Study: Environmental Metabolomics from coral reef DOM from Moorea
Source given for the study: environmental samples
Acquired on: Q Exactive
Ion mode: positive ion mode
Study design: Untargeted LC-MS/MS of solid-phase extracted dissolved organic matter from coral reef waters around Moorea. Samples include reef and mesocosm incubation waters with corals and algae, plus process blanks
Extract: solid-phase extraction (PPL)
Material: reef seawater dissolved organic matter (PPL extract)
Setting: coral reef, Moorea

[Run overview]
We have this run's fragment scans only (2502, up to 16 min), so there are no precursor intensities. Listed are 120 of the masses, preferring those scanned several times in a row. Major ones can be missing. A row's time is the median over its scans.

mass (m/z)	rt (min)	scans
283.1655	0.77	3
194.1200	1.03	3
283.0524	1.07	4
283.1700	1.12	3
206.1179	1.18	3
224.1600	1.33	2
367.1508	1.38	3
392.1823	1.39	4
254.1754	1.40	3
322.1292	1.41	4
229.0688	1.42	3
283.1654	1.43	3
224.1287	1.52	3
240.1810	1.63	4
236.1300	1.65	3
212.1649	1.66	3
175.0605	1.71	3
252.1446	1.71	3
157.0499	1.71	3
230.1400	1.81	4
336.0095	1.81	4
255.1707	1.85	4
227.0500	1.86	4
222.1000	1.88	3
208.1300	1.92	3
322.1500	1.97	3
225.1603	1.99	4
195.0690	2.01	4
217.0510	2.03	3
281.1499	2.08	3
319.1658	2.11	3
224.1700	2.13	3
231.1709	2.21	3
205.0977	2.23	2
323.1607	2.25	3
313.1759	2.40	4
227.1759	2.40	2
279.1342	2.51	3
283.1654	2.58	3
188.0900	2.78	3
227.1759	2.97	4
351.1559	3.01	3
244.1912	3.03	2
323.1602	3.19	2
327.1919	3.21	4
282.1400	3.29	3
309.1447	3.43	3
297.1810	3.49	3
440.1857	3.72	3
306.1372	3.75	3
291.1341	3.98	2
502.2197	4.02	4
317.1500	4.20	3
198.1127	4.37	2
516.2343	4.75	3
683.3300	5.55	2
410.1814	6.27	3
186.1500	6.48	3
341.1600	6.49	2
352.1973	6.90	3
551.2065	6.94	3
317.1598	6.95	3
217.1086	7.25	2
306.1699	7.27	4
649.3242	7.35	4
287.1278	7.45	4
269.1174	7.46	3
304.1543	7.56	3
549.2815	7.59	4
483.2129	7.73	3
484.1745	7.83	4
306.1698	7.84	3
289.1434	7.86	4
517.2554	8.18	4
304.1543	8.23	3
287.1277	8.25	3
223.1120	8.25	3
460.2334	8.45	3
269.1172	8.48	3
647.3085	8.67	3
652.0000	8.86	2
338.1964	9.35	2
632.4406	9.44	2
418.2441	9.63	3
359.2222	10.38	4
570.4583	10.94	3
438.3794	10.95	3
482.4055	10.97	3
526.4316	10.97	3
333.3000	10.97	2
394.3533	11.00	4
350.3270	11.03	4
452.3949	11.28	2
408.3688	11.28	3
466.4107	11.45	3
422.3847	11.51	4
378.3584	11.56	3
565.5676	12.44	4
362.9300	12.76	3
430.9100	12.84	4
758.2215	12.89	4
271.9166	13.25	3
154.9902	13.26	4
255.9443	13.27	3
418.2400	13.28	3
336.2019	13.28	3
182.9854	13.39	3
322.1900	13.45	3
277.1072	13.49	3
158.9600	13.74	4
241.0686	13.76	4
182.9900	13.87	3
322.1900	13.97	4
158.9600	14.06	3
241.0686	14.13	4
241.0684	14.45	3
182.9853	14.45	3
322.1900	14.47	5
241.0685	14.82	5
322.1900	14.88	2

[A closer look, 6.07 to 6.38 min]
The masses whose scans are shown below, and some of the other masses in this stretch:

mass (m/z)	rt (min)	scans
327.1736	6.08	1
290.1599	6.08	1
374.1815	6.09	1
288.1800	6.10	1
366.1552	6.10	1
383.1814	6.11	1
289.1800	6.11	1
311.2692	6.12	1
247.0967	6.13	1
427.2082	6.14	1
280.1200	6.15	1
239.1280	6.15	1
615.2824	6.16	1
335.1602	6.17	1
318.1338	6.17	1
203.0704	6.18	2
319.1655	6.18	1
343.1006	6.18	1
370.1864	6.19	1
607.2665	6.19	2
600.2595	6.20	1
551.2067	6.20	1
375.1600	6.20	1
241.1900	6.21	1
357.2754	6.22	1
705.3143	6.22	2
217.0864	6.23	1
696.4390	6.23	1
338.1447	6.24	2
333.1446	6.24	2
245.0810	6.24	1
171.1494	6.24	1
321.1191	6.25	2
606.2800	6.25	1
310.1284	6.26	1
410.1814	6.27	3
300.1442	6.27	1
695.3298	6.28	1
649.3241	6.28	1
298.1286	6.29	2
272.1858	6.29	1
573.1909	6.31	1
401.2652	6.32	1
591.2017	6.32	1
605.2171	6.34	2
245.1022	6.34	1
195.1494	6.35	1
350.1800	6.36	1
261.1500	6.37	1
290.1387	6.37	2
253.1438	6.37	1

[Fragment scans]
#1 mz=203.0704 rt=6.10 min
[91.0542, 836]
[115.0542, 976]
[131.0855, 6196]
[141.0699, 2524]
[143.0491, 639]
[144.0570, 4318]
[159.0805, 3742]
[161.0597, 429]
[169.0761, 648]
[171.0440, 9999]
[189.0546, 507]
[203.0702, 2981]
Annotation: Composition C12H11O3+; not identified further. Confidence 0.99.
Peaks:
203.0702 C12H11O3+ (precursor)
189.0546 C11H9O3+
171.0440 C11H7O2+
161.0597 C10H9O2+
159.0805 C11H11O+
144.0570 C10H8O+•
143.0491 C10H7O+
141.0699 C11H9+
131.0855 C10H11+
115.0542 C9H7+
91.0542 C7H7+

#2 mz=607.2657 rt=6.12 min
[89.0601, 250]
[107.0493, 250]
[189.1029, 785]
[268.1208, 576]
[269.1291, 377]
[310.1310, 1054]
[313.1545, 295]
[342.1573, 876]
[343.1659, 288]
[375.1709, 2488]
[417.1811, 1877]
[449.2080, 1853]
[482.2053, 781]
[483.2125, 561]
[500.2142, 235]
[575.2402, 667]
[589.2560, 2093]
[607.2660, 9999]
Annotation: Losses from the precursor: H2O to 589.2560, CH4O to 575.2402. Formula candidates: C33H39N2O9+, score 0.62. Top candidate: [M+H]+ of C33H38N2O9. If C33H39N2O9+: peaks explained: 589.2560 C33H37N2O8+, 575.2402 C32H35N2O8+, 483.2125 C26H31N2O7+, 449.2080 C26H29N2O5+, 417.1811 C25H25N2O4+, 375.1709 C23H23N2O3+, 343.1659 C19H23N2O4+, 313.1545 C18H21N2O3+, 269.1291 C16H17N2O2+, 189.1029 C11H13N2O+, 107.0493 C7H7O+. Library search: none.

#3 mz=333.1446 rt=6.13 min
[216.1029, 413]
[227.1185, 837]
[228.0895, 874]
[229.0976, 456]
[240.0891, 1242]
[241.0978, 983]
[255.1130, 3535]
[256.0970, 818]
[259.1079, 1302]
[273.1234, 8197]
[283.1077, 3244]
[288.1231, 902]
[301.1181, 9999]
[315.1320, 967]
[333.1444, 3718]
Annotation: Ion C17H21N2O5+, likely [M+H]+ of C17H20N2O5; structure open. Confidence 0.87.
Peaks:
333.1444 C17H21N2O5+ (precursor)
301.1181 C16H17N2O4+
288.1231 C16H18NO4+
283.1077 C16H15N2O3+
273.1234 C15H17N2O3+
259.1079 C14H15N2O3+
256.0970 C15H14NO3+
255.1130 C15H15N2O2+
241.0978 C14H13N2O2+
240.0891 C14H12N2O2+•
229.0976 C13H13N2O2+
227.1185 C14H15N2O+
216.1029 C13H14NO2+

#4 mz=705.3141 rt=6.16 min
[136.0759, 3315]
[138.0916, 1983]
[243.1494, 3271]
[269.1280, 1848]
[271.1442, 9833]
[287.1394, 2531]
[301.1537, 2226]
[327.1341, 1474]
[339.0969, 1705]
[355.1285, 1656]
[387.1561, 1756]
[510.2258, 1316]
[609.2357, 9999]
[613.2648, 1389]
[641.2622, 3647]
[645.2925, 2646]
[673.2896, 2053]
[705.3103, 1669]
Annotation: Losses from the precursor: CH4O to 673.2896, C2H4O2 to 645.2925. Formula candidates: C38H49N4O5S2+, score 0.54. Top candidate: [M+H]+ of C38H48N4O5S2. If C38H49N4O5S2+: assigned ions: 673.2896 C37H45N4O4S2+, 645.2925 C36H45N4O3S2+, 641.2622 C36H41N4O3S2+, 609.2357 C35H37N4O2S2+, 387.1561 C21H27N2OS2+, 355.1285 C19H19N2O5+, 339.0969 C18H15N2O5+, 327.1341 C18H19N2O4+, 301.1537 C9H25N4O5S+, 243.1494 C15H19N2O+, 138.0916 C8H12NO+, 136.0759 C8H10NO+. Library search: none.

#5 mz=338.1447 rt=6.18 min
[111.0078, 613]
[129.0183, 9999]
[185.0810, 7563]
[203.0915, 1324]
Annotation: Ion C13H24NO9+, likely [M+NH4]+ of C13H20O9; structure open. Confidence 0.99. Likely class: Carboxylic acids and derivatives.
Possible structures for C13H20O9 [M+NH4]+ (probability):
CCCCOC(=O)CC(O)(CC(=O)OC(C)C(=O)O)C(=O)O (in silico) 0.10
CCOC(=O)CC(O)(CC(=O)OCC(=O)OC)C(=O)OCC 0.04
not listed 0.86
Peaks:
203.0915 C9H15O5+
185.0810 C9H13O4+
129.0183 C5H5O4+
111.0078 C5H3O3+

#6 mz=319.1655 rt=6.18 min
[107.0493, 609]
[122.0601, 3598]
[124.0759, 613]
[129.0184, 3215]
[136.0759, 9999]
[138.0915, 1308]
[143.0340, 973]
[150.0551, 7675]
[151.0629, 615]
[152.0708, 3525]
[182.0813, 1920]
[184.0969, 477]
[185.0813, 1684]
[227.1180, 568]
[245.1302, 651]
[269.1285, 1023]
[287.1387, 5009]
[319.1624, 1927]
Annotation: Best ion formula, uncertain: C17H23N2O4+. Confidence 0.82.
Peaks:
319.1624 C17H23N2O4+ (precursor)
287.1387 C16H19N2O3+
269.1285 C16H17N2O2+
227.1180 C14H15N2O+
185.0813 C9H13O4+
184.0969 C9H14NO3+
182.0813 C9H12NO3+
152.0708 C8H10NO2+
150.0551 C8H8NO2+
143.0340 C6H7O4+
138.0915 C8H12NO+
136.0759 C8H10NO+
129.0184 C5H5O4+
124.0759 C7H10NO+
122.0601 C7H8NO+
107.0493 C7H7O+

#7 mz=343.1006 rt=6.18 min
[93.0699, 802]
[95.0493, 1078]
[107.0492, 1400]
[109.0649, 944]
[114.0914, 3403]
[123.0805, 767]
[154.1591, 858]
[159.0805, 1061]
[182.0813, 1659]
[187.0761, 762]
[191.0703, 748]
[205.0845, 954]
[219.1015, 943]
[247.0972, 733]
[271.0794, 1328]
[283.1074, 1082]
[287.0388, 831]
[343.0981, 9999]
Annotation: Appears at about the same time as scan 5, and together they fit one molecule, C13H20O9, as [M+NH4]+ there and [M+Na]+ here. Going by this scan only: Losses from the precursor: C4H8 to 287.0388. By mass alone: 123.0805 C8H11O+, 114.0914 C6H12NO+, 109.0649 C7H9O+, 107.0492 C7H7O+, 95.0493 C6H7O+, 93.0699 C7H9+. Formula: undetermined. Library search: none.

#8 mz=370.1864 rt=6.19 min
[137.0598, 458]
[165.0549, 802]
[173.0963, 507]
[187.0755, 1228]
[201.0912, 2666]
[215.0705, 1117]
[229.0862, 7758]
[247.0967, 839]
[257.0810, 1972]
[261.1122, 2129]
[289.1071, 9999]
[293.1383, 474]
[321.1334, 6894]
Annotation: Ion C18H28NO7+, likely [M+NH4]+ of C18H24O7; structure open. Confidence 0.99.
Peaks:
321.1334 C17H21O6+
293.1383 C16H21O5+
289.1071 C16H17O5+
261.1122 C15H17O4+
257.0810 C15H13O4+
201.0912 C13H13O2+
187.0755 C12H11O2+
173.0963 C12H13O+
165.0549 C9H9O3+
137.0598 C8H9O2+

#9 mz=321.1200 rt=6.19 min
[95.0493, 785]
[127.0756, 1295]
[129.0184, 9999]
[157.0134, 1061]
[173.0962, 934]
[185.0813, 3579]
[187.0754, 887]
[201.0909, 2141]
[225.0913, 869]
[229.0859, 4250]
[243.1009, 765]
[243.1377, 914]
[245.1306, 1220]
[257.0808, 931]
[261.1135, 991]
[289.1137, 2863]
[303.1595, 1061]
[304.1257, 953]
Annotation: Elutes with scan 5, and the two masses fit one molecule, C13H20O9, as [M+NH4]+ there and [M+H]+ here. From this scan alone: By mass alone: 157.0134 C6H5O5+, 129.0184 C5H5O4+, 127.0756 C7H11O2+, 95.0493 C6H7O+. Formula: undetermined. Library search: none.

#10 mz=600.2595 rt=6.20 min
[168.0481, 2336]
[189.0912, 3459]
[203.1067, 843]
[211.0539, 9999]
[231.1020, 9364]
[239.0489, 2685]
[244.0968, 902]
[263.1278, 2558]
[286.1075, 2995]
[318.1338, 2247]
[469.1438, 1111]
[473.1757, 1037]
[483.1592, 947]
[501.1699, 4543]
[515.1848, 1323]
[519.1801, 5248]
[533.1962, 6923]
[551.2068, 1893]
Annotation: Best ion formula, uncertain: C35H38NO8+. Confidence 0.56.
Peaks:
551.2068 C34H31O7+
533.1962 C34H29O6+
519.1801 C33H27O6+
515.1848 C34H27O5+
501.1699 C33H25O5+
483.1592 C33H23O4+
473.1757 C32H25O4+
469.1438 C32H21O4+
318.1338 C17H20NO5+
286.1075 C16H16NO4+
263.1278 C15H19O4+
244.0968 C14H14NO3+
231.1020 C14H15O3+
203.1067 C13H15O2+
189.0912 C12H13O2+

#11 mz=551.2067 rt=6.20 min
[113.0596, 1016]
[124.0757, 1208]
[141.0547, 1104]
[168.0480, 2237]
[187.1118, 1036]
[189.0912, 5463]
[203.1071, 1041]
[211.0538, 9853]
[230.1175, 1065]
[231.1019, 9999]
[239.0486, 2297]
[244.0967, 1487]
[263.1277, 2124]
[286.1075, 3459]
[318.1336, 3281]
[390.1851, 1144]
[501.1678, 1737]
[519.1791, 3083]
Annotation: By mass alone: 141.0547 C7H9O3+, 124.0757 C7H10NO+, 113.0596 C6H9O2+. Formula candidates: C26H35N2O9S+, score 0.33. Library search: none.

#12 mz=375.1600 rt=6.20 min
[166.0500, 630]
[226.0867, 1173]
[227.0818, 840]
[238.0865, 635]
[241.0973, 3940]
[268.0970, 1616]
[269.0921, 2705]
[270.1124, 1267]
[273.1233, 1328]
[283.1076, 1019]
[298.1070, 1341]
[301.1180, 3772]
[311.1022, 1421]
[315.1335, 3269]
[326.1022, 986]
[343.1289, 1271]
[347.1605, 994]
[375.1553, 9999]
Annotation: Reads as metal adduct ion. Confidence 0.60.

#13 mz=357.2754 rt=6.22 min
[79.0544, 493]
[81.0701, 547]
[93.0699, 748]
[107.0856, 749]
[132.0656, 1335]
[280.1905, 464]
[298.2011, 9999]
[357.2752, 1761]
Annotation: Losses from the precursor: C3H9N to 298.2011. Formula candidates: C19H37N2O4+, score 0.81. Top candidate: [M+H]+ of C19H36N2O4. If C19H37N2O4+: fragments: 298.2011 C16H28NO4+, 280.1905 C16H26NO3+, 132.0656 C5H10NO3+, 107.0856 C8H11+, 93.0699 C7H9+, 81.0701 C6H9+, 79.0544 C6H7+. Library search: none.

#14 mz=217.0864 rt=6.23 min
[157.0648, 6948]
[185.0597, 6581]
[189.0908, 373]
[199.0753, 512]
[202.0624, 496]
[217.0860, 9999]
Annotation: Composition C13H13O3+; not identified further. Confidence 1.00.
Peaks:
217.0860 C13H13O3+ (precursor)
199.0753 C13H11O2+
189.0908 C12H13O2+
185.0597 C12H9O2+
157.0648 C11H9O+

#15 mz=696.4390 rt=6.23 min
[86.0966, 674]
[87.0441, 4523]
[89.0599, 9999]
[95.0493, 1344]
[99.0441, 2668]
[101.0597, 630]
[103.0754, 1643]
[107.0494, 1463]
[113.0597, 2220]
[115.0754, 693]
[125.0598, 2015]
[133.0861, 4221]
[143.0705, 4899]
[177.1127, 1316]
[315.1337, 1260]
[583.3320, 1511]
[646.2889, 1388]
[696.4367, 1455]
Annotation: [M+NH4]+ of C30H62O16; a weak lead is HO-PEG15-OH, OCCOCCOCCOCCOCCOCCOCCOCCOCCOCCOCCOCCOCCOCCOCCO or something close to it. This spectrum alone may not be enough to confirm it. Confidence 0.55.
Possible structures for C30H62O16 [M+NH4]+ (probability):
HO-PEG15-OH, OCCOCCOCCOCCOCCOCCOCCOCCOCCOCCOCCOCCOCCOCCOCCO 0.27
not listed 0.73
Peaks:
696.4367 C30H66NO16+ (precursor)
583.3320 C27H51O13+
177.1127 C8H17O4+
143.0705 C7H11O3+
133.0861 C6H13O3+
125.0598 C7H9O2+
115.0754 C6H11O2+
113.0597 C6H9O2+
107.0494 C7H7O+
103.0754 C5H11O2+
101.0597 C5H9O2+
99.0441 C5H7O2+
95.0493 C6H7O+
89.0599 C4H9O2+
87.0441 C4H7O2+

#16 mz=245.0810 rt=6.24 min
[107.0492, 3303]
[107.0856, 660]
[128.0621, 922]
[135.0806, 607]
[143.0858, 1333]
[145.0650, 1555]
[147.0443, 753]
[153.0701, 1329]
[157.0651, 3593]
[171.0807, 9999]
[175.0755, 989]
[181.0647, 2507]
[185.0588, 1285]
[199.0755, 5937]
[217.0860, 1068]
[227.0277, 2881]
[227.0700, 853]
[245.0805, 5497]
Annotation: Composition C14H13O4+; not identified further. Confidence 1.00.
Peaks:
245.0805 C14H13O4+ (precursor)
227.0700 C14H11O3+
217.0860 C13H13O3+
199.0755 C13H11O2+
181.0647 C13H9O+
175.0755 C11H11O2+
171.0807 C12H11O+
157.0651 C11H9O+
153.0701 C12H9+
147.0443 C9H7O2+
145.0650 C10H9O+
143.0858 C11H11+
107.0492 C7H7O+

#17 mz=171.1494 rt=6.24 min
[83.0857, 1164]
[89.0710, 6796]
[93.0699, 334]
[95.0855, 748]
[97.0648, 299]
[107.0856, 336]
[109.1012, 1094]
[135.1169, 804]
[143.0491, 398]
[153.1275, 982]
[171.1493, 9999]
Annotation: Ion C9H19N2O+, likely [M+H]+ of C9H18N2O; structure open. Confidence 0.86.
Possible structures for C9H18N2O [M+H]+ (probability):
3-Cyclohexyl-1,1-dimethylurea, CN(C)C(=O)NC1CCCCC1 0.14
1-Cyclohexyl-3-ethylurea, CCNC(=O)NC1CCCCC1 0.05
not listed 0.81
Peaks:
171.1493 C9H19N2O+ (precursor)
109.1012 C8H13+
107.0856 C8H11+
97.0648 C6H9O+
95.0855 C7H11+
93.0699 C7H9+
89.0710 C3H9N2O+
83.0857 C6H11+

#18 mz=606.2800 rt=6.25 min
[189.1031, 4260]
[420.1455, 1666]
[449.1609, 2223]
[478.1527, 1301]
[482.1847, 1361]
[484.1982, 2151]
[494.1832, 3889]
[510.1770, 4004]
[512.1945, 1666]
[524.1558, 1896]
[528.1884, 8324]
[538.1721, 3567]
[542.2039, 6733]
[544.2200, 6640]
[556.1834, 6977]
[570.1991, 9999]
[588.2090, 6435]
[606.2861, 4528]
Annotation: Formula: undetermined. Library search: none.

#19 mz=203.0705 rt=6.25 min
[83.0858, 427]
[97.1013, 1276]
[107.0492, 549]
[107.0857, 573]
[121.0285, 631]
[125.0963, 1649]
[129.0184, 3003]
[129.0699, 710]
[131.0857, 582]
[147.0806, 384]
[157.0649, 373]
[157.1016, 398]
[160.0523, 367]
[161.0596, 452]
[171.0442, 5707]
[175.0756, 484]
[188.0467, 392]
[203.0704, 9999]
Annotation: Composition C12H11O3+; not identified further. Confidence 0.99.
Peaks:
203.0704 C12H11O3+ (precursor)
175.0756 C11H11O2+
171.0442 C11H7O2+
161.0596 C10H9O2+
157.0649 C11H9O+
147.0806 C10H11O+
131.0857 C10H11+
129.0699 C10H9+
121.0285 C7H5O2+
107.0492 C7H7O+

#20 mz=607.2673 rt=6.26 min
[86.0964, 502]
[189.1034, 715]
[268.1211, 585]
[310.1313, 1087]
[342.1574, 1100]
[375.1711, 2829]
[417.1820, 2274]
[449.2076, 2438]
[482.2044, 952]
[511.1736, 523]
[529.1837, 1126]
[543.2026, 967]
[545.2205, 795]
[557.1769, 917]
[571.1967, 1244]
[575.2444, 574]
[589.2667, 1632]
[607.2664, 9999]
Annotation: By mass alone: 86.0964 C5H12N+. Often a marker: 86.0964 (leucine or isoleucine immonium); isomers are possible. Formula: undetermined. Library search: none.

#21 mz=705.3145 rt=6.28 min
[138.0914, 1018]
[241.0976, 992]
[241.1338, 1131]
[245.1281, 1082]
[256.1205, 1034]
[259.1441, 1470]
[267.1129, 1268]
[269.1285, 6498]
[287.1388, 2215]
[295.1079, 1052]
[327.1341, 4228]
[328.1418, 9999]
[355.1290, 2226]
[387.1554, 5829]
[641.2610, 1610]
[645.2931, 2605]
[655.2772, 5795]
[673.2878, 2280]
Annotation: Losses from the precursor: CH4O to 673.2878, C2H4O2 to 645.2931. Formula candidates: C38H49N4O5S2+, score 0.54. Top candidate: [M+H]+ of C38H48N4O5S2. If C38H49N4O5S2+: peaks explained: 673.2878 C37H45N4O4S2+, 655.2772 C37H43N4O3S2+, 645.2931 C36H45N4O3S2+, 641.2610 C36H41N4O3S2+, 387.1554 C21H27N2OS2+, 327.1341 C18H19N2O4+, 259.1441 C15H19N2O2+, 245.1281 C14H17N2O2+, 138.0914 C8H12NO+. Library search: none.

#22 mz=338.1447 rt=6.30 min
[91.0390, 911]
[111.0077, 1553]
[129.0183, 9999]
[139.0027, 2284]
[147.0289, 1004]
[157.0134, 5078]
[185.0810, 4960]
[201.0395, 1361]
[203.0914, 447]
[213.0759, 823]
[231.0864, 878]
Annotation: Ion C13H24NO9+, likely [M+NH4]+ of C13H20O9; structure open. Confidence 0.99. Likely class: Carboxylic acids and derivatives.
Peaks:
231.0864 C10H15O6+
213.0759 C10H13O5+
203.0914 C9H15O5+
185.0810 C9H13O4+
157.0134 C6H5O5+
147.0289 C5H7O5+
129.0183 C5H5O4+
111.0077 C5H3O3+
91.0390 C3H7O3+

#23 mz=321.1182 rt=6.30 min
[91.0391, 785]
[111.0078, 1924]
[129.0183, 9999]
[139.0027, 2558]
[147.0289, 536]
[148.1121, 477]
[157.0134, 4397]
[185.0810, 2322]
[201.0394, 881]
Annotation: Appears at about the same time as scan 5, and the two masses fit one molecule, C13H20O9, as [M+NH4]+ there and [M+H]+ here. So this ion is probably C13H21O9+.
Peaks:
201.0394 C8H9O6+
185.0810 C9H13O4+
157.0134 C6H5O5+
147.0289 C5H7O5+
129.0183 C5H5O4+
111.0078 C5H3O3+
91.0391 C3H7O3+

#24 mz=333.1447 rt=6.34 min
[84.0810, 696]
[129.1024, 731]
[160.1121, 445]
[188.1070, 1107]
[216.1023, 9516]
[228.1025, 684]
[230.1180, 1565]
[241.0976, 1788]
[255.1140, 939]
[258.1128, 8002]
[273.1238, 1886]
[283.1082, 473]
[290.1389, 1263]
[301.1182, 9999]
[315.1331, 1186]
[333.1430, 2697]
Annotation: Ion C17H21N2O5+, likely [M+H]+ of C17H20N2O5; structure open. Confidence 0.81.
Peaks:
333.1430 C17H21N2O5+ (precursor)
301.1182 C16H17N2O4+
290.1389 C16H20NO4+
283.1082 C16H15N2O3+
273.1238 C15H17N2O3+
258.1128 C15H16NO3+
255.1140 C15H15N2O2+
241.0976 C14H13N2O2+
230.1180 C14H16NO2+
228.1025 C14H14NO2+
216.1023 C13H14NO2+
188.1070 C12H14NO+
160.1121 C11H14N+
129.1024 C6H13N2O+
84.0810 C5H10N+

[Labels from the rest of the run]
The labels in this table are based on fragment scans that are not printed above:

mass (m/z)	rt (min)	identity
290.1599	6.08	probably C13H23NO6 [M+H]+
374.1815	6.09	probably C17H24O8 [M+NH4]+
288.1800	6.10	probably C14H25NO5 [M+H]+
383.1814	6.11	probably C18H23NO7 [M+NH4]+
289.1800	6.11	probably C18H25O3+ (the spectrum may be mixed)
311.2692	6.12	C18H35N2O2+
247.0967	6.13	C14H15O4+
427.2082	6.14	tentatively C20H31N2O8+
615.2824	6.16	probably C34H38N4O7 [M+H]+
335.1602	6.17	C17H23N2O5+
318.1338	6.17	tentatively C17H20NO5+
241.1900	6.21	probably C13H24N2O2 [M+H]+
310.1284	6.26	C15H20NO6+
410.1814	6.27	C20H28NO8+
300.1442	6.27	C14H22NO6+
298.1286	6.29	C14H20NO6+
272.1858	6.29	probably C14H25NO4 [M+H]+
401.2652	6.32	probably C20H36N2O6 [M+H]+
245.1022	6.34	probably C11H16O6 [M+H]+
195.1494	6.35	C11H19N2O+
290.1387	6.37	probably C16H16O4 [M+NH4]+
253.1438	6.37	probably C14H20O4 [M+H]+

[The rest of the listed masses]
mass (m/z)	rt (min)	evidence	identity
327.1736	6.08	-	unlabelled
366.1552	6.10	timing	probably [M+H]+ of the molecule that gives 383.1814 (C18H23NO7)
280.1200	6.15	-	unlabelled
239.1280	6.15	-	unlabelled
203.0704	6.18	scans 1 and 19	C12H11O3+
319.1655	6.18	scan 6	tentatively C17H23N2O4+
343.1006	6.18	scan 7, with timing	probably [M+Na]+ of the molecule that gives 338.1447 (C13H20O9)
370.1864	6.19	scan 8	probably C18H24O7 [M+NH4]+
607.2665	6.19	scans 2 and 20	unlabelled
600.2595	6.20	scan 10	tentatively C35H38NO8+
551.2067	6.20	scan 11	unlabelled
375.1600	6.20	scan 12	probably a metal adduct ion
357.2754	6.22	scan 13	unlabelled
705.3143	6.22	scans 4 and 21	unlabelled
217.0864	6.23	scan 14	C13H13O3+
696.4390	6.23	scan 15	tentatively HO-PEG15-OH or an isomer, C30H62O16 [M+NH4]+, usually a lab contaminant
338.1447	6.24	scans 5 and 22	probably C13H20O9 [M+NH4]+
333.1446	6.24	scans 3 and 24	probably C17H20N2O5 [M+H]+
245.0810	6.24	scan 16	C14H13O4+
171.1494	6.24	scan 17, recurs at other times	probably C9H18N2O [M+H]+ (perhaps background, or a peak's tail)
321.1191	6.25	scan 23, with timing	probably [M+H]+ of the molecule that gives 338.1447 (C13H20O9)
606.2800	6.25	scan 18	unlabelled
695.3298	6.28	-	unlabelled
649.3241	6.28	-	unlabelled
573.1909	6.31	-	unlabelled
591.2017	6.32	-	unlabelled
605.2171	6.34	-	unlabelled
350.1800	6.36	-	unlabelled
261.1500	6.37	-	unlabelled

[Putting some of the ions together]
- At 6.11 min, 2 masses probably come from one molecule, C18H23NO7: 383.1814 [M+NH4]+ and 366.1552 [M+H]+.
- At 6.24 min, 3 masses probably come from one molecule, C13H20O9: 338.1447 [M+NH4]+, 321.1191 [M+H]+ and 343.1006 [M+Na]+.